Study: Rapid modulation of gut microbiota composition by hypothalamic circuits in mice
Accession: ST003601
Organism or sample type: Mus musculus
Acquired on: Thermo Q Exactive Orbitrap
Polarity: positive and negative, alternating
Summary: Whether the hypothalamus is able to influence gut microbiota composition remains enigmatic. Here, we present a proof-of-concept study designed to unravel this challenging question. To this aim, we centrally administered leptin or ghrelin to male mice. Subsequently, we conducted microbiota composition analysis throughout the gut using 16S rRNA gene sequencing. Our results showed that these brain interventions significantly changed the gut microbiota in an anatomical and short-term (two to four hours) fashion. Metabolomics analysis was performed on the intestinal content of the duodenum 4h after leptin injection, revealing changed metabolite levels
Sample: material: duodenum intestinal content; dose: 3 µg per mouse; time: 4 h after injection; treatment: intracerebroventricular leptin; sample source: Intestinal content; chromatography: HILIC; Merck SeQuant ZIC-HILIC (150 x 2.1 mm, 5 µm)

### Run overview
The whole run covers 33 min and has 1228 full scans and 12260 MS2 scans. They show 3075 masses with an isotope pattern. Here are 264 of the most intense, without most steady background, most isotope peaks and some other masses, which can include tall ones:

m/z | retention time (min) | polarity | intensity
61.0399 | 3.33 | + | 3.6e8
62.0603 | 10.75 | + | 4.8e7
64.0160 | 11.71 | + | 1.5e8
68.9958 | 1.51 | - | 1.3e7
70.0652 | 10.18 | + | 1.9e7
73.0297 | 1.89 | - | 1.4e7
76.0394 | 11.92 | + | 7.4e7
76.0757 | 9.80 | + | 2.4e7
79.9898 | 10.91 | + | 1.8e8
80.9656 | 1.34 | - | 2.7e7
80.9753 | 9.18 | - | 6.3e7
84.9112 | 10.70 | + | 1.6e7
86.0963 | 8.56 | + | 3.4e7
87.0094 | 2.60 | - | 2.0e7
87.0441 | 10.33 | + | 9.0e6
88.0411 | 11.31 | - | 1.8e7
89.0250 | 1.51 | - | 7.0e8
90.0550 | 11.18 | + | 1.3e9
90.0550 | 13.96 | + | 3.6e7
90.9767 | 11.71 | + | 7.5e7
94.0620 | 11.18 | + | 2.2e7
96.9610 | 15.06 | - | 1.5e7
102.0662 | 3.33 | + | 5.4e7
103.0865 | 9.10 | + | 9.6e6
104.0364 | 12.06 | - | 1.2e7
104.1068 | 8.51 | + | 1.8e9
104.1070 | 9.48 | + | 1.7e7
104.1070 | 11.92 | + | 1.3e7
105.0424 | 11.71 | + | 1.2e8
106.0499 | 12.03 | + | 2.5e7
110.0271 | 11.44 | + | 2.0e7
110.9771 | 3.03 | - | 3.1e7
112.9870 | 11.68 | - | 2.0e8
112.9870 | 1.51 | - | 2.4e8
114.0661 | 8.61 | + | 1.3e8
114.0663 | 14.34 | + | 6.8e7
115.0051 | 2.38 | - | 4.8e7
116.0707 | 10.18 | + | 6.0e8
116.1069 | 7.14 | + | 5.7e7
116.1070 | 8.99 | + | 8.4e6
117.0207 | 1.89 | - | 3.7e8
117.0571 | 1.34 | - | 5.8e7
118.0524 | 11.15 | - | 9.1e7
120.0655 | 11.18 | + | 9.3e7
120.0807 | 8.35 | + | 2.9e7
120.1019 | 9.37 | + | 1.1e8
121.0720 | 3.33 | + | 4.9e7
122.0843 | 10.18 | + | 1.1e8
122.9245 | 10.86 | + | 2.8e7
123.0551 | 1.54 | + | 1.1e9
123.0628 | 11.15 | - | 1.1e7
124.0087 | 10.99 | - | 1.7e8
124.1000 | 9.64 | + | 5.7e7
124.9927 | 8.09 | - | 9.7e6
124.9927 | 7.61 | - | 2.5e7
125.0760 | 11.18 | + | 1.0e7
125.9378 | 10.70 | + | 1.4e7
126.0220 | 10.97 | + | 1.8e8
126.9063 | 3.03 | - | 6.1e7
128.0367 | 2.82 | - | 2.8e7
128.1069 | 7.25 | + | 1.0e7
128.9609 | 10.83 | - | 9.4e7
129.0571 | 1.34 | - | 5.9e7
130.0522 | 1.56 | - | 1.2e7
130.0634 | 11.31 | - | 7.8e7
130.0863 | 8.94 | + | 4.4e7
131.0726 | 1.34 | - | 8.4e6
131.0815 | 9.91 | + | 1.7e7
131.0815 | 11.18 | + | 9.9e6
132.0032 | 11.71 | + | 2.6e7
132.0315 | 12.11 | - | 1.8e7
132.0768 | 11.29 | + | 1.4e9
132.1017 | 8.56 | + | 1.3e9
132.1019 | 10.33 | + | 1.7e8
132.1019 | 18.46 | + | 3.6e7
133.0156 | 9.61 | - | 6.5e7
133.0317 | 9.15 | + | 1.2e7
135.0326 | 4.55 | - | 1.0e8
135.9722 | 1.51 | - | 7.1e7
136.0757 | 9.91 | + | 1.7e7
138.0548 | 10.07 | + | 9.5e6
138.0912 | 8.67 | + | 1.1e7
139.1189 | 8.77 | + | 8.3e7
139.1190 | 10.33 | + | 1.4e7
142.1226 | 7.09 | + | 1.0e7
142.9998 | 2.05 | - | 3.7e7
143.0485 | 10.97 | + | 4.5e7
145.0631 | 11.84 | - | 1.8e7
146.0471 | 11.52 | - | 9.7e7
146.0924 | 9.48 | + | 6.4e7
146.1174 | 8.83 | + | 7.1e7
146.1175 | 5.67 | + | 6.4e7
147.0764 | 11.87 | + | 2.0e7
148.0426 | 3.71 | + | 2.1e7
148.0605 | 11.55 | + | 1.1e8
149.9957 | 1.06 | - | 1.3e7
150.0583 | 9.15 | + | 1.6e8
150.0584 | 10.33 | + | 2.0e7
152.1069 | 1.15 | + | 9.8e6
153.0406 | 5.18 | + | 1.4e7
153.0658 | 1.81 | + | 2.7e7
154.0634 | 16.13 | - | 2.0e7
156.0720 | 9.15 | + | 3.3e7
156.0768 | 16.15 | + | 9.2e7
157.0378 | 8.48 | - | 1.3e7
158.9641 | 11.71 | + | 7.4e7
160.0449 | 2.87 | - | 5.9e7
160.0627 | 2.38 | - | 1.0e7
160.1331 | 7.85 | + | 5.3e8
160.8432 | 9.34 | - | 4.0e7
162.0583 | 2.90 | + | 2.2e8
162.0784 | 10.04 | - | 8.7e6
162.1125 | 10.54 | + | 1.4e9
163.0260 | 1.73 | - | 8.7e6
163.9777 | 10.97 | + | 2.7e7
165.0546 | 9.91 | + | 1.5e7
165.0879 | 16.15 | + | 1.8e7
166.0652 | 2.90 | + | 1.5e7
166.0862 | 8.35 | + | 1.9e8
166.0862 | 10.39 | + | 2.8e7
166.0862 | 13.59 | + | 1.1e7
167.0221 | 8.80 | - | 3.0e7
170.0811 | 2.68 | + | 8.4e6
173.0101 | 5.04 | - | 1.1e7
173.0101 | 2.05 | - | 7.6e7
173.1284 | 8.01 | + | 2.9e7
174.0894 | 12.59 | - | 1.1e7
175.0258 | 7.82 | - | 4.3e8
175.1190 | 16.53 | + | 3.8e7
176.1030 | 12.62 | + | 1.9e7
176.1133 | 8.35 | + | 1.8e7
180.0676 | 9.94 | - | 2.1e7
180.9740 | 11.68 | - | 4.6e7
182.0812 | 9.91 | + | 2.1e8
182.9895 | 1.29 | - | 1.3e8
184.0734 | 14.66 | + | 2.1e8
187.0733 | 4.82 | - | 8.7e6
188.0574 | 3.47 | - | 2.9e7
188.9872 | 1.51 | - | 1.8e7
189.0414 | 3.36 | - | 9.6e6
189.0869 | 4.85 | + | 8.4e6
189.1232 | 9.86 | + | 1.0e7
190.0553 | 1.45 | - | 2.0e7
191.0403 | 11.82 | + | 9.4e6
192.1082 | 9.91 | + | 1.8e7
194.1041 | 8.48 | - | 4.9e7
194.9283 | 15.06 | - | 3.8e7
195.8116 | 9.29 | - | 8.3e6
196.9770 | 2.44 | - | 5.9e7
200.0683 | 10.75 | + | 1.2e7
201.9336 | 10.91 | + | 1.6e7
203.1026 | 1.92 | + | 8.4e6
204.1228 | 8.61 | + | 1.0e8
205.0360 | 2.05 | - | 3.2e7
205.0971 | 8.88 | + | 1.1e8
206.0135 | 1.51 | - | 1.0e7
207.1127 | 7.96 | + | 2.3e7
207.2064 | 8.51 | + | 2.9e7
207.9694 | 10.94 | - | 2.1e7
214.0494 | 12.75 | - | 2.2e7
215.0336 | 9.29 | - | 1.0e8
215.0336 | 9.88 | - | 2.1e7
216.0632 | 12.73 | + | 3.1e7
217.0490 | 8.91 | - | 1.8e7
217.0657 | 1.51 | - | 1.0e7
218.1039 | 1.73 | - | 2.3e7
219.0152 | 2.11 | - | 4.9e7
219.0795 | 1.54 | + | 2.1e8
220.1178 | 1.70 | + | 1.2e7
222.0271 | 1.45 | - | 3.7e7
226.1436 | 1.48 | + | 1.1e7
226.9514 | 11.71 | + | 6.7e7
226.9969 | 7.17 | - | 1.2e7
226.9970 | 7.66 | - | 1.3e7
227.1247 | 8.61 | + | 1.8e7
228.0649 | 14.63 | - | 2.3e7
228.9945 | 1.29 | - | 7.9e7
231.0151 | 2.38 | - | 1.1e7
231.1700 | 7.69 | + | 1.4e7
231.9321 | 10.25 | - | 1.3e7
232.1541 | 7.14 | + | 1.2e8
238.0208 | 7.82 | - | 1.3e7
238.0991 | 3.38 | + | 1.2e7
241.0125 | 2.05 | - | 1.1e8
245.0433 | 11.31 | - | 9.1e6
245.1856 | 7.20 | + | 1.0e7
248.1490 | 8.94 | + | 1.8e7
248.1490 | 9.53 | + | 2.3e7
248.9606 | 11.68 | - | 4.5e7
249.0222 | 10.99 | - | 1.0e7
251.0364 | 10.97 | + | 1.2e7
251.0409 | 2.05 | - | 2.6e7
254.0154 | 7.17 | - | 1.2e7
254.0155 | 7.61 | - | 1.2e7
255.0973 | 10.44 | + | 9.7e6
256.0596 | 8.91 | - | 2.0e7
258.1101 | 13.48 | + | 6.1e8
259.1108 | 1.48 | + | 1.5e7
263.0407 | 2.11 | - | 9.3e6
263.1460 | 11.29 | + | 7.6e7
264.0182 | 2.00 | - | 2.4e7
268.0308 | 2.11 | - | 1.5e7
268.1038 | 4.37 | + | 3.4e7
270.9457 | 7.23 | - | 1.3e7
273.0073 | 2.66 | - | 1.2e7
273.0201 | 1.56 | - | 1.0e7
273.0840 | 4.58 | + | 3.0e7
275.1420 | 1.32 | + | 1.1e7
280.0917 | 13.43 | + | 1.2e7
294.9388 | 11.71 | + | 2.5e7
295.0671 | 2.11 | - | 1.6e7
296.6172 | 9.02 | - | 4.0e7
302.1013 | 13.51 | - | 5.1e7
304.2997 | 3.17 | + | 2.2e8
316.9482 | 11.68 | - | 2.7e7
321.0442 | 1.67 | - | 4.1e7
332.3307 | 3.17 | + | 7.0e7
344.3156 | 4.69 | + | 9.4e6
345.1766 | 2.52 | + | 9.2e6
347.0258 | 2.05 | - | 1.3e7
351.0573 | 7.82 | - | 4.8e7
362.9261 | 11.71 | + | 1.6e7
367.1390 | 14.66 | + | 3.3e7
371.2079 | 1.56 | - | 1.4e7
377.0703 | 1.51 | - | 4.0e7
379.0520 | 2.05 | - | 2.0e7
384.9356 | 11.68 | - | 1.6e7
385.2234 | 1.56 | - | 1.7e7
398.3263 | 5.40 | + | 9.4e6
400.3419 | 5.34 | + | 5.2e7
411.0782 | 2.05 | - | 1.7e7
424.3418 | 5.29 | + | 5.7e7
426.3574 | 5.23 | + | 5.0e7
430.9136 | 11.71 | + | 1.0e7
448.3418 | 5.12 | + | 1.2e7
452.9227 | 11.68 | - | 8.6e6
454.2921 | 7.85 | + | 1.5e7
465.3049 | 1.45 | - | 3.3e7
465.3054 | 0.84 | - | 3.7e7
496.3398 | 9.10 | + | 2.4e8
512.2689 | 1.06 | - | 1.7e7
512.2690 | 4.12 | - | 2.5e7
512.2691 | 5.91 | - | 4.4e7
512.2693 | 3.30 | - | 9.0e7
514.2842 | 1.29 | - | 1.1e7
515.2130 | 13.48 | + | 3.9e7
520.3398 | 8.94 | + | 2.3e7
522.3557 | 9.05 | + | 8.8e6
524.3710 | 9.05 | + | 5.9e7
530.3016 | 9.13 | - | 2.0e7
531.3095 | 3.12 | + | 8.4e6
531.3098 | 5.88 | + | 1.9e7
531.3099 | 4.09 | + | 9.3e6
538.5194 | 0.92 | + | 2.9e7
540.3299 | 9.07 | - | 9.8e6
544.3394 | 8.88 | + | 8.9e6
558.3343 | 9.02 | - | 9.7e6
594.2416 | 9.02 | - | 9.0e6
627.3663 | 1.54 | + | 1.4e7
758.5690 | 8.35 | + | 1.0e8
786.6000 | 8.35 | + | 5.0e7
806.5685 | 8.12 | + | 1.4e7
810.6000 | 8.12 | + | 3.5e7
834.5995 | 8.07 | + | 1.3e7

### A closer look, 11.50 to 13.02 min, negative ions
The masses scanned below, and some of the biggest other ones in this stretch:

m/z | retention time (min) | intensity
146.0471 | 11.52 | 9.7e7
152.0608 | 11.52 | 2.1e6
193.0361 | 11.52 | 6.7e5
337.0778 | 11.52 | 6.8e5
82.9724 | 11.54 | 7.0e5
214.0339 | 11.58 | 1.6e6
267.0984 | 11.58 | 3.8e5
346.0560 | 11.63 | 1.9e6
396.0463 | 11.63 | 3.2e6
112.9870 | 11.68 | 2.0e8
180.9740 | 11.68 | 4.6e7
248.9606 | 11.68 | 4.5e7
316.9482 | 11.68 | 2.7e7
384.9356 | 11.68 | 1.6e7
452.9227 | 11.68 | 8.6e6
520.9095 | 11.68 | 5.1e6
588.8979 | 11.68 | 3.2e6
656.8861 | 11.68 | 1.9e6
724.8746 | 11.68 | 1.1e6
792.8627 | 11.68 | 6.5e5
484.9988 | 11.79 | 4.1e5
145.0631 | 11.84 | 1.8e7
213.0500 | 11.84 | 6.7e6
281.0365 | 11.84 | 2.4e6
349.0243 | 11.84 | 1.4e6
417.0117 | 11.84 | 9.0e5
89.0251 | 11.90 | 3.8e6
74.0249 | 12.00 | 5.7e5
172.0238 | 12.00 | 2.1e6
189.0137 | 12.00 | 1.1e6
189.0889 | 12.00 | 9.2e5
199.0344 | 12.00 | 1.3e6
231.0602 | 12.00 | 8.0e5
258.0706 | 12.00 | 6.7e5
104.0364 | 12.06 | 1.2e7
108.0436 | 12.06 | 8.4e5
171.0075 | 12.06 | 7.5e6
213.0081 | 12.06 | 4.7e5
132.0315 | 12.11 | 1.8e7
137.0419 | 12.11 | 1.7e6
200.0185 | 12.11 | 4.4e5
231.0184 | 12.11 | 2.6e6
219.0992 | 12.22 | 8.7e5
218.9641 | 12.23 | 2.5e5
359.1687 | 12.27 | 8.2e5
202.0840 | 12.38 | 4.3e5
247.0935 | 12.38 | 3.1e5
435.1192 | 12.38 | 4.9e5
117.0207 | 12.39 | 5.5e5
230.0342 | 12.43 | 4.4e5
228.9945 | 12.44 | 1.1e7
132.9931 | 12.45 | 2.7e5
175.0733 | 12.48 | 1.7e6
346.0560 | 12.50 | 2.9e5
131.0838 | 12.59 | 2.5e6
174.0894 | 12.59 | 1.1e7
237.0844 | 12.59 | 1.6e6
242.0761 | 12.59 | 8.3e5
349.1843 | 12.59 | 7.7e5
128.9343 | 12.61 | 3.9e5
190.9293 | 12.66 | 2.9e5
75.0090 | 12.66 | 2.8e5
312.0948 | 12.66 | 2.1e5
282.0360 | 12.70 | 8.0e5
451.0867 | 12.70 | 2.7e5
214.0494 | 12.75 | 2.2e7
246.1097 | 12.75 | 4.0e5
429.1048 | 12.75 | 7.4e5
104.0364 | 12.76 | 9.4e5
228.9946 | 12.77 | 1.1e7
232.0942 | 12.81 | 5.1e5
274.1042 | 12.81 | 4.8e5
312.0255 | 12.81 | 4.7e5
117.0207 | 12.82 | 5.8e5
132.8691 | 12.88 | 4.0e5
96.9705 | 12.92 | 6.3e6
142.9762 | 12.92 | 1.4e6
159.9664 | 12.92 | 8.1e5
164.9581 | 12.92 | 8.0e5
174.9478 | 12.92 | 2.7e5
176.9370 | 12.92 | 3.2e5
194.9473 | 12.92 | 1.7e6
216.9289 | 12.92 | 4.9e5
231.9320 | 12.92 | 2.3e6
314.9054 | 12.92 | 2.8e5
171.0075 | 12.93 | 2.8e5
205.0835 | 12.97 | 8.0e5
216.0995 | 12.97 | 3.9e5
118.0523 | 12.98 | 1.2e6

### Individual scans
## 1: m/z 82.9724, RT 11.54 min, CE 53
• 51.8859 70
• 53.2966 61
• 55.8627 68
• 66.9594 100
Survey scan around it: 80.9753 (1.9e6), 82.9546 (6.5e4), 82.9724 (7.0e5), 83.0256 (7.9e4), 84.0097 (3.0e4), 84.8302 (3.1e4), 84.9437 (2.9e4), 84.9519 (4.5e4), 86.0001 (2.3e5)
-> Reads as inorganic or metal-containing ion. This scan alone may not settle the call.

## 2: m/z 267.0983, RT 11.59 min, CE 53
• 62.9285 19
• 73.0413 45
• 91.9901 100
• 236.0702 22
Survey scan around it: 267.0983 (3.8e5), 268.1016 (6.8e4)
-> Best ion formula, uncertain: C12H15N2O5-.
Ranked candidates for C11H14N2O3 [M+HCOO]-: Glycyl-phenylalanine, NCC(=O)NC(Cc1ccccc1)C(=O)O, p=27%; none of these, p=73%

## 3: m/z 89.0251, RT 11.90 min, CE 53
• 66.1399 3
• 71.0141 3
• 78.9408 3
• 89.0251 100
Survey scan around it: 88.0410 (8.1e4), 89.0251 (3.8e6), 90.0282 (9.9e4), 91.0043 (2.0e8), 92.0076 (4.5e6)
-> Neutral losses: H2O to 71.0141. Best ion formula, uncertain: C3H5O3-.

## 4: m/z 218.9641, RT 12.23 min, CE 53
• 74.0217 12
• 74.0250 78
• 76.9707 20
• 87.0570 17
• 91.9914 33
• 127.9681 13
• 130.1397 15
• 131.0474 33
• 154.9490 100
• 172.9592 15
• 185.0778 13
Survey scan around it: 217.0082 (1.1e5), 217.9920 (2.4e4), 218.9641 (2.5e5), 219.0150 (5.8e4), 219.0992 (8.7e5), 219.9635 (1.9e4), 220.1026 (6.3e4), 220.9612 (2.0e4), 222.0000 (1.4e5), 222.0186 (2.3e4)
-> Neutral losses: CH2O2 + H2O to 154.9490. Best ion formula, uncertain: C3H7O7S2-. This scan alone may not settle the call. Much of the strong signal is not assigned to this ion. The spectrum may be mixed.

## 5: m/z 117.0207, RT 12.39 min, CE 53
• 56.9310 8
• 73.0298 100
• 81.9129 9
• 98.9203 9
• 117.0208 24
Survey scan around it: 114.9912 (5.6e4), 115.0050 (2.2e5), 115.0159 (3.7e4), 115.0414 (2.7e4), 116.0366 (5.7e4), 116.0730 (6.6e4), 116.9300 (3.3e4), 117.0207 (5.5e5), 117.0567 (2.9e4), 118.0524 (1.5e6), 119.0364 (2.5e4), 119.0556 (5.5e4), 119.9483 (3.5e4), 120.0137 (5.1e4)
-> Best ion formula, uncertain: C5HN4-. This ion alone may not settle the call.

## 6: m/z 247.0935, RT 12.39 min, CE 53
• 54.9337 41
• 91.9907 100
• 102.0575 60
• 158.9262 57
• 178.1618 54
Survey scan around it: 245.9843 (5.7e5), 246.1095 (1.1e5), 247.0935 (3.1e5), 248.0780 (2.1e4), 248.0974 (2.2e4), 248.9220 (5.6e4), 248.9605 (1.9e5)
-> Best ion formula, uncertain: C9H15N2O6-. This scan alone may not settle the call.

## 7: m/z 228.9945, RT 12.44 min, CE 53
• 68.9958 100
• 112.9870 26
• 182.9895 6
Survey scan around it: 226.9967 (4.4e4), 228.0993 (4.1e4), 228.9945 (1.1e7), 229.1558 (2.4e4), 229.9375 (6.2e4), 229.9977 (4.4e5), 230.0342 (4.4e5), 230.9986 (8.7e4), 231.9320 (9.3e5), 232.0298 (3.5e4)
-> Best ion formula, uncertain: C4H3F6O4-.

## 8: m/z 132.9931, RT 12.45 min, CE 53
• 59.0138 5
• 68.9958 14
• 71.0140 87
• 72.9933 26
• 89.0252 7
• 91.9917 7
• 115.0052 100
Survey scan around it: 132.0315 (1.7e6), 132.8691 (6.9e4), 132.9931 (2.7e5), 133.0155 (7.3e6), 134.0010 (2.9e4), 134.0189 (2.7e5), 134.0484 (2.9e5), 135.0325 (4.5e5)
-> Fragments with one fitting formula: 71.0140 C3H3O2-, 59.0138 C2H3O2-. The spectrum may be mixed.

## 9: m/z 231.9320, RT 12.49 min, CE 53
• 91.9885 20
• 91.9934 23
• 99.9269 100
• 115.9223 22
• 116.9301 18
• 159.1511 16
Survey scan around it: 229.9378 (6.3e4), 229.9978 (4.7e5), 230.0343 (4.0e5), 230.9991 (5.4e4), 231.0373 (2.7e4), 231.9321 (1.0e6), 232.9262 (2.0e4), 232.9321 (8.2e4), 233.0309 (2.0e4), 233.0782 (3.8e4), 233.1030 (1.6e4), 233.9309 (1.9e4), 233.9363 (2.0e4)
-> Reads as inorganic or metal-containing ion. This scan alone may not settle the call.

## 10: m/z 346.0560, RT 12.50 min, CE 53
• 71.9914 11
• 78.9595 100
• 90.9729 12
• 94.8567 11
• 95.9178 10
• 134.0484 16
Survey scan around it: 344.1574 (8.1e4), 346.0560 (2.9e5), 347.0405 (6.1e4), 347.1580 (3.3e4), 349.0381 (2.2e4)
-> Best ion formula, uncertain: C10H13N5O7P-.

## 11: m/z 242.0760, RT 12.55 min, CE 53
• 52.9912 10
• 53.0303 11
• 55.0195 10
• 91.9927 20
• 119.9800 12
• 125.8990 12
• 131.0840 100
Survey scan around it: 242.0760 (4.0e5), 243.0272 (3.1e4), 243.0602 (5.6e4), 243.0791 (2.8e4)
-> Ion formula C7H13N3NaO5-; adduct and structure open. This ion alone may not settle the call.

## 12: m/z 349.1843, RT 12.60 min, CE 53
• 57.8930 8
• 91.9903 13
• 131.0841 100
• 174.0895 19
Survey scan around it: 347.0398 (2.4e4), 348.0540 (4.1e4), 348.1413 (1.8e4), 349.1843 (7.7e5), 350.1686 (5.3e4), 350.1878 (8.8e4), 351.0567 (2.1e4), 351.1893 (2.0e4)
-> Best ion formula, uncertain: C12H25N6O6-.

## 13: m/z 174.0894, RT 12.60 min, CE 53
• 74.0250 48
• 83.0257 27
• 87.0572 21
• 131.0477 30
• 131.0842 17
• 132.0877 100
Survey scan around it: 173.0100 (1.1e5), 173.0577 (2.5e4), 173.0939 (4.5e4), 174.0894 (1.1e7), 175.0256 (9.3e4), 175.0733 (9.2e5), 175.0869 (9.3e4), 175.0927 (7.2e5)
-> Neutral losses: HNCO to 131.0842, C3H9NO2 to 83.0257. Fragments with one fitting formula: 74.0250 C2H4NO2-.

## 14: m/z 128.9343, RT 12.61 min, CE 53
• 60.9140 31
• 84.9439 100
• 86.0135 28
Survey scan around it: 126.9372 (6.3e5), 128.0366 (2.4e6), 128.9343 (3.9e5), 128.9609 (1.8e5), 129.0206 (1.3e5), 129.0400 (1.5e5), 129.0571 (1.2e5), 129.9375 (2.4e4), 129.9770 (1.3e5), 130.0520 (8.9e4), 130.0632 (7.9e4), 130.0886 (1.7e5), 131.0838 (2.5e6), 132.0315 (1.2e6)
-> Reads as inorganic or metal-containing ion. This scan alone may not settle the call. The spectrum may be mixed.

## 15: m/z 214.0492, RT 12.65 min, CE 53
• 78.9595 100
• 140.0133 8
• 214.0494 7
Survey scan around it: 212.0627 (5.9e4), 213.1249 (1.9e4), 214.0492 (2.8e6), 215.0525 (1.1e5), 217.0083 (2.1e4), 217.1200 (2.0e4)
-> Likely glycerol-3-phosphoethanolamine, NCCOP(=O)(O)OCC(O)CO (C5H14NO6P, [M-H]-). Class: Glycerophospholipids.
Ranked candidates for C5H14NO6P [M-H]-: glycerol-3-phosphoethanolamine, NCCOP(=O)(O)OCC(O)CO, p=77%; NCCOP(=O)(O)OC(CO)CO (in silico), p=3%; none of these, p=20%

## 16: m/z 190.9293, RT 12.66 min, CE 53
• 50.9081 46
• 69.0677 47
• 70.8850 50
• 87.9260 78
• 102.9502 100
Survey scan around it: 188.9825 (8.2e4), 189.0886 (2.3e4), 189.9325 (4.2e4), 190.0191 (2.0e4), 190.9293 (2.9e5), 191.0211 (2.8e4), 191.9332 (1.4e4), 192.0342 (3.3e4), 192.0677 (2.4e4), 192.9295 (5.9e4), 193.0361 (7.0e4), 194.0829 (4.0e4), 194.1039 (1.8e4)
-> Reads as inorganic or metal-containing ion.

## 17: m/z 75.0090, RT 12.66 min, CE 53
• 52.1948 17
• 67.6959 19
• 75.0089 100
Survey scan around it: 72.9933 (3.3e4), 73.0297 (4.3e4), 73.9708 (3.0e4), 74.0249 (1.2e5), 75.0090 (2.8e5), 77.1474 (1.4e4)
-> Best ion formula, uncertain: C2H3O3-. May be an in-source fragment.

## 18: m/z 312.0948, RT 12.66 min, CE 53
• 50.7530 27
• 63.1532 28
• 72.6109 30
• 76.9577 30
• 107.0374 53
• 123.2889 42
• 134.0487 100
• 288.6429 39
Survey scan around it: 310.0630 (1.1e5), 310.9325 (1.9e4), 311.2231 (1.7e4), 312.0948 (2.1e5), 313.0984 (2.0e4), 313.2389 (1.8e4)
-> Best ion formula, uncertain: C11H14N5O6-. This scan alone may not settle the call. Much of the strong signal is not assigned to this ion.

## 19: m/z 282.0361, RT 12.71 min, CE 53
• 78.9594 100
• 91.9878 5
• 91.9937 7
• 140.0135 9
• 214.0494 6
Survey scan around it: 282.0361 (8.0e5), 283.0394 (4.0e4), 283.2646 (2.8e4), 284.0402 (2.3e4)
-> Appears at about the same time as scan 15, and the two masses fit one molecule, C5H14NO6P, as [M-H]- there and [M-H+HCOONa]- here. [M-H+HCOONa]- of C5H14NO6P; best candidate, uncertain: glycerol-3-phosphoethanolamine, NCCOP(=O)(O)OCC(O)CO. This ion alone may not settle the call.

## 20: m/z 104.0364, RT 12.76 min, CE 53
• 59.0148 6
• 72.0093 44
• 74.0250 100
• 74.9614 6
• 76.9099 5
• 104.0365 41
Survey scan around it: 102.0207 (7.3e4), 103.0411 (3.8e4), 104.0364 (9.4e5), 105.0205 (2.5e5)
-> Neutral losses: CH2O to 74.0250, CH4O to 72.0093. Fragments with one fitting formula: 74.0250 C2H4NO2-, 72.0093 C2H2NO2-.

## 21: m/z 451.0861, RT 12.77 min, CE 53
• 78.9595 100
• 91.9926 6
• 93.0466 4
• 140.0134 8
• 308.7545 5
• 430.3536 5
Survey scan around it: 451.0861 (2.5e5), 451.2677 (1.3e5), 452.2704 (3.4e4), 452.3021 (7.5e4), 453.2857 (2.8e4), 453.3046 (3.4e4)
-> Comes out with scan 15, and together they fit one molecule, C5H14NO6P, as [M-H]- there and [2M+Na-2H]- here. The ion is then C10H26N2NaO12P2-.

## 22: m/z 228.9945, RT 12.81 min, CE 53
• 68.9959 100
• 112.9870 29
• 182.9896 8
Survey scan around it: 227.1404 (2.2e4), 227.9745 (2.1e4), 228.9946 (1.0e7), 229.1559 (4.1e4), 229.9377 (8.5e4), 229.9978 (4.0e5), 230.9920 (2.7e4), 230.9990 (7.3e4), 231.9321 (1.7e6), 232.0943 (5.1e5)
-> Best ion formula, uncertain: C4H3F6O4-.

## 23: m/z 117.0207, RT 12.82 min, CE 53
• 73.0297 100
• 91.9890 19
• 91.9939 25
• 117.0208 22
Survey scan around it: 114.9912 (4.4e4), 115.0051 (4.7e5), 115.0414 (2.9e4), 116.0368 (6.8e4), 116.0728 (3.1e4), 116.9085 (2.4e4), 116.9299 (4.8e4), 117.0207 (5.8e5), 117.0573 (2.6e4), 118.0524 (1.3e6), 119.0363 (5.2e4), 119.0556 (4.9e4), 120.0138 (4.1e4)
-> Best ion formula, uncertain: C5HN4-. This ion alone may not settle the call.

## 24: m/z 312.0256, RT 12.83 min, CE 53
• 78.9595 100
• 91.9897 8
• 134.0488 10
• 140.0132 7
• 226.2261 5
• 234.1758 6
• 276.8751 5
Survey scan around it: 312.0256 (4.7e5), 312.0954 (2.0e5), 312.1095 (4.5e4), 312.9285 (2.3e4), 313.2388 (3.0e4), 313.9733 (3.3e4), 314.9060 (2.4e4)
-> Ranked ion formulas (unconfirmed): C5H16NO10P2- 0.21.

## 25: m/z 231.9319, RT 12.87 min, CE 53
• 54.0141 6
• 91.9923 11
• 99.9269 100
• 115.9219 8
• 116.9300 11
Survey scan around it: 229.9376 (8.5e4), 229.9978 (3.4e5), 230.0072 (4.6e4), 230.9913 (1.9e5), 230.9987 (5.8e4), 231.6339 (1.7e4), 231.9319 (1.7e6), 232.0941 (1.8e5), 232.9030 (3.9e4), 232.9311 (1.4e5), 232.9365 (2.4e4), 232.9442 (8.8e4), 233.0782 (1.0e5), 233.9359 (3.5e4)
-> Reads as inorganic or metal-containing ion.

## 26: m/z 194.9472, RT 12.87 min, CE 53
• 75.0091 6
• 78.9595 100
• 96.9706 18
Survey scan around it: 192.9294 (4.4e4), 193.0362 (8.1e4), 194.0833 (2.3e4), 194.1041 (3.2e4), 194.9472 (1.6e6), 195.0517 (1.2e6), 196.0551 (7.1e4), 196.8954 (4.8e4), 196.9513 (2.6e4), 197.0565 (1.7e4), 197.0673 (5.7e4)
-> Neutral losses: H3PO4 to 96.9706. Reads as salt cluster ion (C2H5O6PK-).

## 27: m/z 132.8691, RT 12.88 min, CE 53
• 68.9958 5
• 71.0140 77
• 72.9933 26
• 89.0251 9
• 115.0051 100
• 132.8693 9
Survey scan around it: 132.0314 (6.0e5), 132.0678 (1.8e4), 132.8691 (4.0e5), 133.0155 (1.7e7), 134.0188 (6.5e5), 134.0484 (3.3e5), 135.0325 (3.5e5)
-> Unassigned. The spectrum may be mixed.

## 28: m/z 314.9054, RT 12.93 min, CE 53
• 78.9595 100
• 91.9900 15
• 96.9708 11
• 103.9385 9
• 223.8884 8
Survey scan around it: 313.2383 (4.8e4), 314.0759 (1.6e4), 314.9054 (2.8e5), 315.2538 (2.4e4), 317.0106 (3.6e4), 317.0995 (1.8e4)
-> Reads as inorganic or metal-containing ion.

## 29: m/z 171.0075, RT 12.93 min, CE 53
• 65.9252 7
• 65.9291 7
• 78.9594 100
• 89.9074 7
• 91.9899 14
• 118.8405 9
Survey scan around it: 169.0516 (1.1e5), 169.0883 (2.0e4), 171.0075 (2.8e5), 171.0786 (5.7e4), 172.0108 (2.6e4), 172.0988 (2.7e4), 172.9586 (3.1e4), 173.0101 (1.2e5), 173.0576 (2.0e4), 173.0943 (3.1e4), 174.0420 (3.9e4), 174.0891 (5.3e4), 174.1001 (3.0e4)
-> Reads as inorganic or metal-containing ion.

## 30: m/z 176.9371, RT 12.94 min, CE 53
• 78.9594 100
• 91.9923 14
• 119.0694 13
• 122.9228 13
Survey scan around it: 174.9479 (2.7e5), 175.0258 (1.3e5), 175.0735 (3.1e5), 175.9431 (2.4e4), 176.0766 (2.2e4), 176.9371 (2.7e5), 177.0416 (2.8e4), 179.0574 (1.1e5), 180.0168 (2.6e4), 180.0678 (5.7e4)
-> Reads as inorganic or metal-containing ion.

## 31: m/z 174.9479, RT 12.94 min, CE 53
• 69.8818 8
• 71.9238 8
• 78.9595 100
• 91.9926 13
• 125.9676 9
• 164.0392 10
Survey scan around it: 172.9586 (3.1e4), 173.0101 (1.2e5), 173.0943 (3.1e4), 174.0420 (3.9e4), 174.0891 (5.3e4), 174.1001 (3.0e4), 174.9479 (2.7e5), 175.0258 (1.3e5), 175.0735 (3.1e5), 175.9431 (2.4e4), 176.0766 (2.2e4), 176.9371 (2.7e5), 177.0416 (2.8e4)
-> Reads as inorganic or metal-containing ion. The spectrum may be mixed.

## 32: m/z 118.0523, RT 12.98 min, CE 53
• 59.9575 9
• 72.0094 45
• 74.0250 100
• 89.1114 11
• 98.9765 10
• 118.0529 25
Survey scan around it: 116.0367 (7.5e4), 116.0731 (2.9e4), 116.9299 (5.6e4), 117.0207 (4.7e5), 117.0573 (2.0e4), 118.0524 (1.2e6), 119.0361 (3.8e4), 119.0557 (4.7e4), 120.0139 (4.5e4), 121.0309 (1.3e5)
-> Neutral losses: C2H6O to 72.0094. Fragments with one fitting formula: 74.0250 C2H4NO2-, 72.0094 C2H2NO2-.

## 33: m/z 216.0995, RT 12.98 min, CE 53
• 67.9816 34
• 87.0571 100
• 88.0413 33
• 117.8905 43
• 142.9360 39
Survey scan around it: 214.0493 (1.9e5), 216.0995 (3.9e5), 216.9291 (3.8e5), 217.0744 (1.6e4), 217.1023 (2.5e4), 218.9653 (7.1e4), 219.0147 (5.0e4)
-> Neutral losses: C5H7NO3 to 87.0571. Tentatively Alanyl-l-glutamine, CC(N)C(=O)NC(CCC(N)=O)C(=O)O or a related isomer (C8H15N3O4, [M-H]-). Class: Carboxylic acids and derivatives. This scan alone may not settle the call.

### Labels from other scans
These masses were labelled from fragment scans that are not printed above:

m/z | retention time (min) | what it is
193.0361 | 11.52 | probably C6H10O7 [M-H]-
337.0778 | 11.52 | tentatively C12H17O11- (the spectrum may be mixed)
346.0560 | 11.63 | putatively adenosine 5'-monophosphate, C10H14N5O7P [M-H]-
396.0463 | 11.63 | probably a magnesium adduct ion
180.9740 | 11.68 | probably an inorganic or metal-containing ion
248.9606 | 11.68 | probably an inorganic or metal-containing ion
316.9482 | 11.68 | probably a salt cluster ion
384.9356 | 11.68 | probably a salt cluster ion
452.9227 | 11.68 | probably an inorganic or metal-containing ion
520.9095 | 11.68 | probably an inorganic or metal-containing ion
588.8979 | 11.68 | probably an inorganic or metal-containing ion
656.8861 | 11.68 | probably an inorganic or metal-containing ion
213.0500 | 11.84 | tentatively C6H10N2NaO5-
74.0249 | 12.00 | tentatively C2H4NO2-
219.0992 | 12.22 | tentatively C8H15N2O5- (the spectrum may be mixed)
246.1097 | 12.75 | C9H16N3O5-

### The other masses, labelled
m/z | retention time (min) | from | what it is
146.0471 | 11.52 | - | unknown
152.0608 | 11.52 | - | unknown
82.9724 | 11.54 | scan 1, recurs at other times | probably an inorganic or metal-containing ion (perhaps background, or a peak's tail)
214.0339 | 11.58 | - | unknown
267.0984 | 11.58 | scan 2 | tentatively C12H15N2O5-
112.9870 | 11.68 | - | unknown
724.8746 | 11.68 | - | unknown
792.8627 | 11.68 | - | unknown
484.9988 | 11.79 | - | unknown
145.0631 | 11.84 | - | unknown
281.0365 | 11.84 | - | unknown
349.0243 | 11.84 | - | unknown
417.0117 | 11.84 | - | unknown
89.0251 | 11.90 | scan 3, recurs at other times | tentatively C3H5O3- (perhaps background, or a peak's tail)
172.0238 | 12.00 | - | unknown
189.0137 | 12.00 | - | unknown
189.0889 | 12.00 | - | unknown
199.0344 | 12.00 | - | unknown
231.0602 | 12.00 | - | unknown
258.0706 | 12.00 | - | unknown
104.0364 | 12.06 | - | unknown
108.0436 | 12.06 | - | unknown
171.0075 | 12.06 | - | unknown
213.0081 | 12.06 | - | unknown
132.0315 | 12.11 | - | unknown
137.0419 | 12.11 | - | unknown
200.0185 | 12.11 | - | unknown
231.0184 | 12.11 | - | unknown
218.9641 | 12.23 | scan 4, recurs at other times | tentatively C3H7O7S2- (the spectrum may be mixed) (perhaps background, or a peak's tail)
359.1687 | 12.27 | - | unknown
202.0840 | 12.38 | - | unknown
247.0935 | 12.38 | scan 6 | tentatively C9H15N2O6-
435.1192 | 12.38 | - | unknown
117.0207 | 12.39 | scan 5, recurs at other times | tentatively C5HN4- (perhaps background, or a peak's tail)
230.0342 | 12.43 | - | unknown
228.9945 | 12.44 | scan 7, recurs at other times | tentatively C4H3F6O4- (perhaps background, or a peak's tail)
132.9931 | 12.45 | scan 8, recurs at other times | unknown (perhaps background, or a peak's tail)
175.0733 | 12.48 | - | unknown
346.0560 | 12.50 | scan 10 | tentatively C10H13N5O7P-
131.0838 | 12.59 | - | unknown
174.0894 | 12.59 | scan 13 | unknown
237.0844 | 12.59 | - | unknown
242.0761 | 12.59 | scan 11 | probably C7H13N3NaO5-
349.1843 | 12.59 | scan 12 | tentatively C12H25N6O6-
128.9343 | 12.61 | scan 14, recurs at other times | probably an inorganic or metal-containing ion (perhaps background, or a peak's tail)
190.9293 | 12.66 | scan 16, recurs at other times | probably an inorganic or metal-containing ion (perhaps background, or a peak's tail)
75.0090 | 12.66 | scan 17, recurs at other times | tentatively C2H3O3- (perhaps background, or a peak's tail)
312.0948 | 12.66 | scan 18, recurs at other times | tentatively C11H14N5O6- (the spectrum may be mixed) (perhaps background, or a peak's tail)
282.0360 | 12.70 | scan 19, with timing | probably [M-H+HCOONa]- of the molecule that gives 214.0494 (likely glycerol-3-phosphoethanolamine)
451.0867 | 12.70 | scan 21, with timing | probably [2M+Na-2H]- of the molecule that gives 214.0494 (likely glycerol-3-phosphoethanolamine)
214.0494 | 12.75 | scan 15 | likely glycerol-3-phosphoethanolamine, C5H14NO6P [M-H]-
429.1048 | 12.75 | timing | probably [2M-H]- of the molecule that gives 214.0494 (likely glycerol-3-phosphoethanolamine)
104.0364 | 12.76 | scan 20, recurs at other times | unknown (perhaps background, or a peak's tail)
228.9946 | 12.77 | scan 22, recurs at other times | tentatively C4H3F6O4- (perhaps background, or a peak's tail)
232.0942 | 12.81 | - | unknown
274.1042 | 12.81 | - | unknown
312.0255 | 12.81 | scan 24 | unknown
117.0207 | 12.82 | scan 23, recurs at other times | tentatively C5HN4- (perhaps background, or a peak's tail)
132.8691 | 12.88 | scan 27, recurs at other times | unknown (perhaps background, or a peak's tail)
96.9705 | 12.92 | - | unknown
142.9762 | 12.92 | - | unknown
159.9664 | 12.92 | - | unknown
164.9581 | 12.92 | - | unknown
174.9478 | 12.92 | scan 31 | probably an inorganic or metal-containing ion
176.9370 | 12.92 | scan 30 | probably an inorganic or metal-containing ion
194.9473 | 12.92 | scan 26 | probably a salt cluster ion
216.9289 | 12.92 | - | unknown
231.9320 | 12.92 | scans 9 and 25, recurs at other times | probably an inorganic or metal-containing ion (perhaps background, or a peak's tail)
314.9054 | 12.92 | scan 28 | probably an inorganic or metal-containing ion
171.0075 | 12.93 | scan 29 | probably an inorganic or metal-containing ion
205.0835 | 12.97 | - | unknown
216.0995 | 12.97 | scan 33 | tentatively Alanyl-l-glutamine or an isomer, C8H15N3O4 [M-H]-
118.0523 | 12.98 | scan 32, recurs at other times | unknown (perhaps background, or a peak's tail)

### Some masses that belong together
- At 12.75 min, 4 masses probably come from one molecule, likely glycerol-3-phosphoethanolamine (C5H14NO6P): 214.0494 [M-H]-, 282.0360 [M-H+HCOONa]-, 429.1048 [2M-H]- and 451.0867 [2M+Na-2H]-.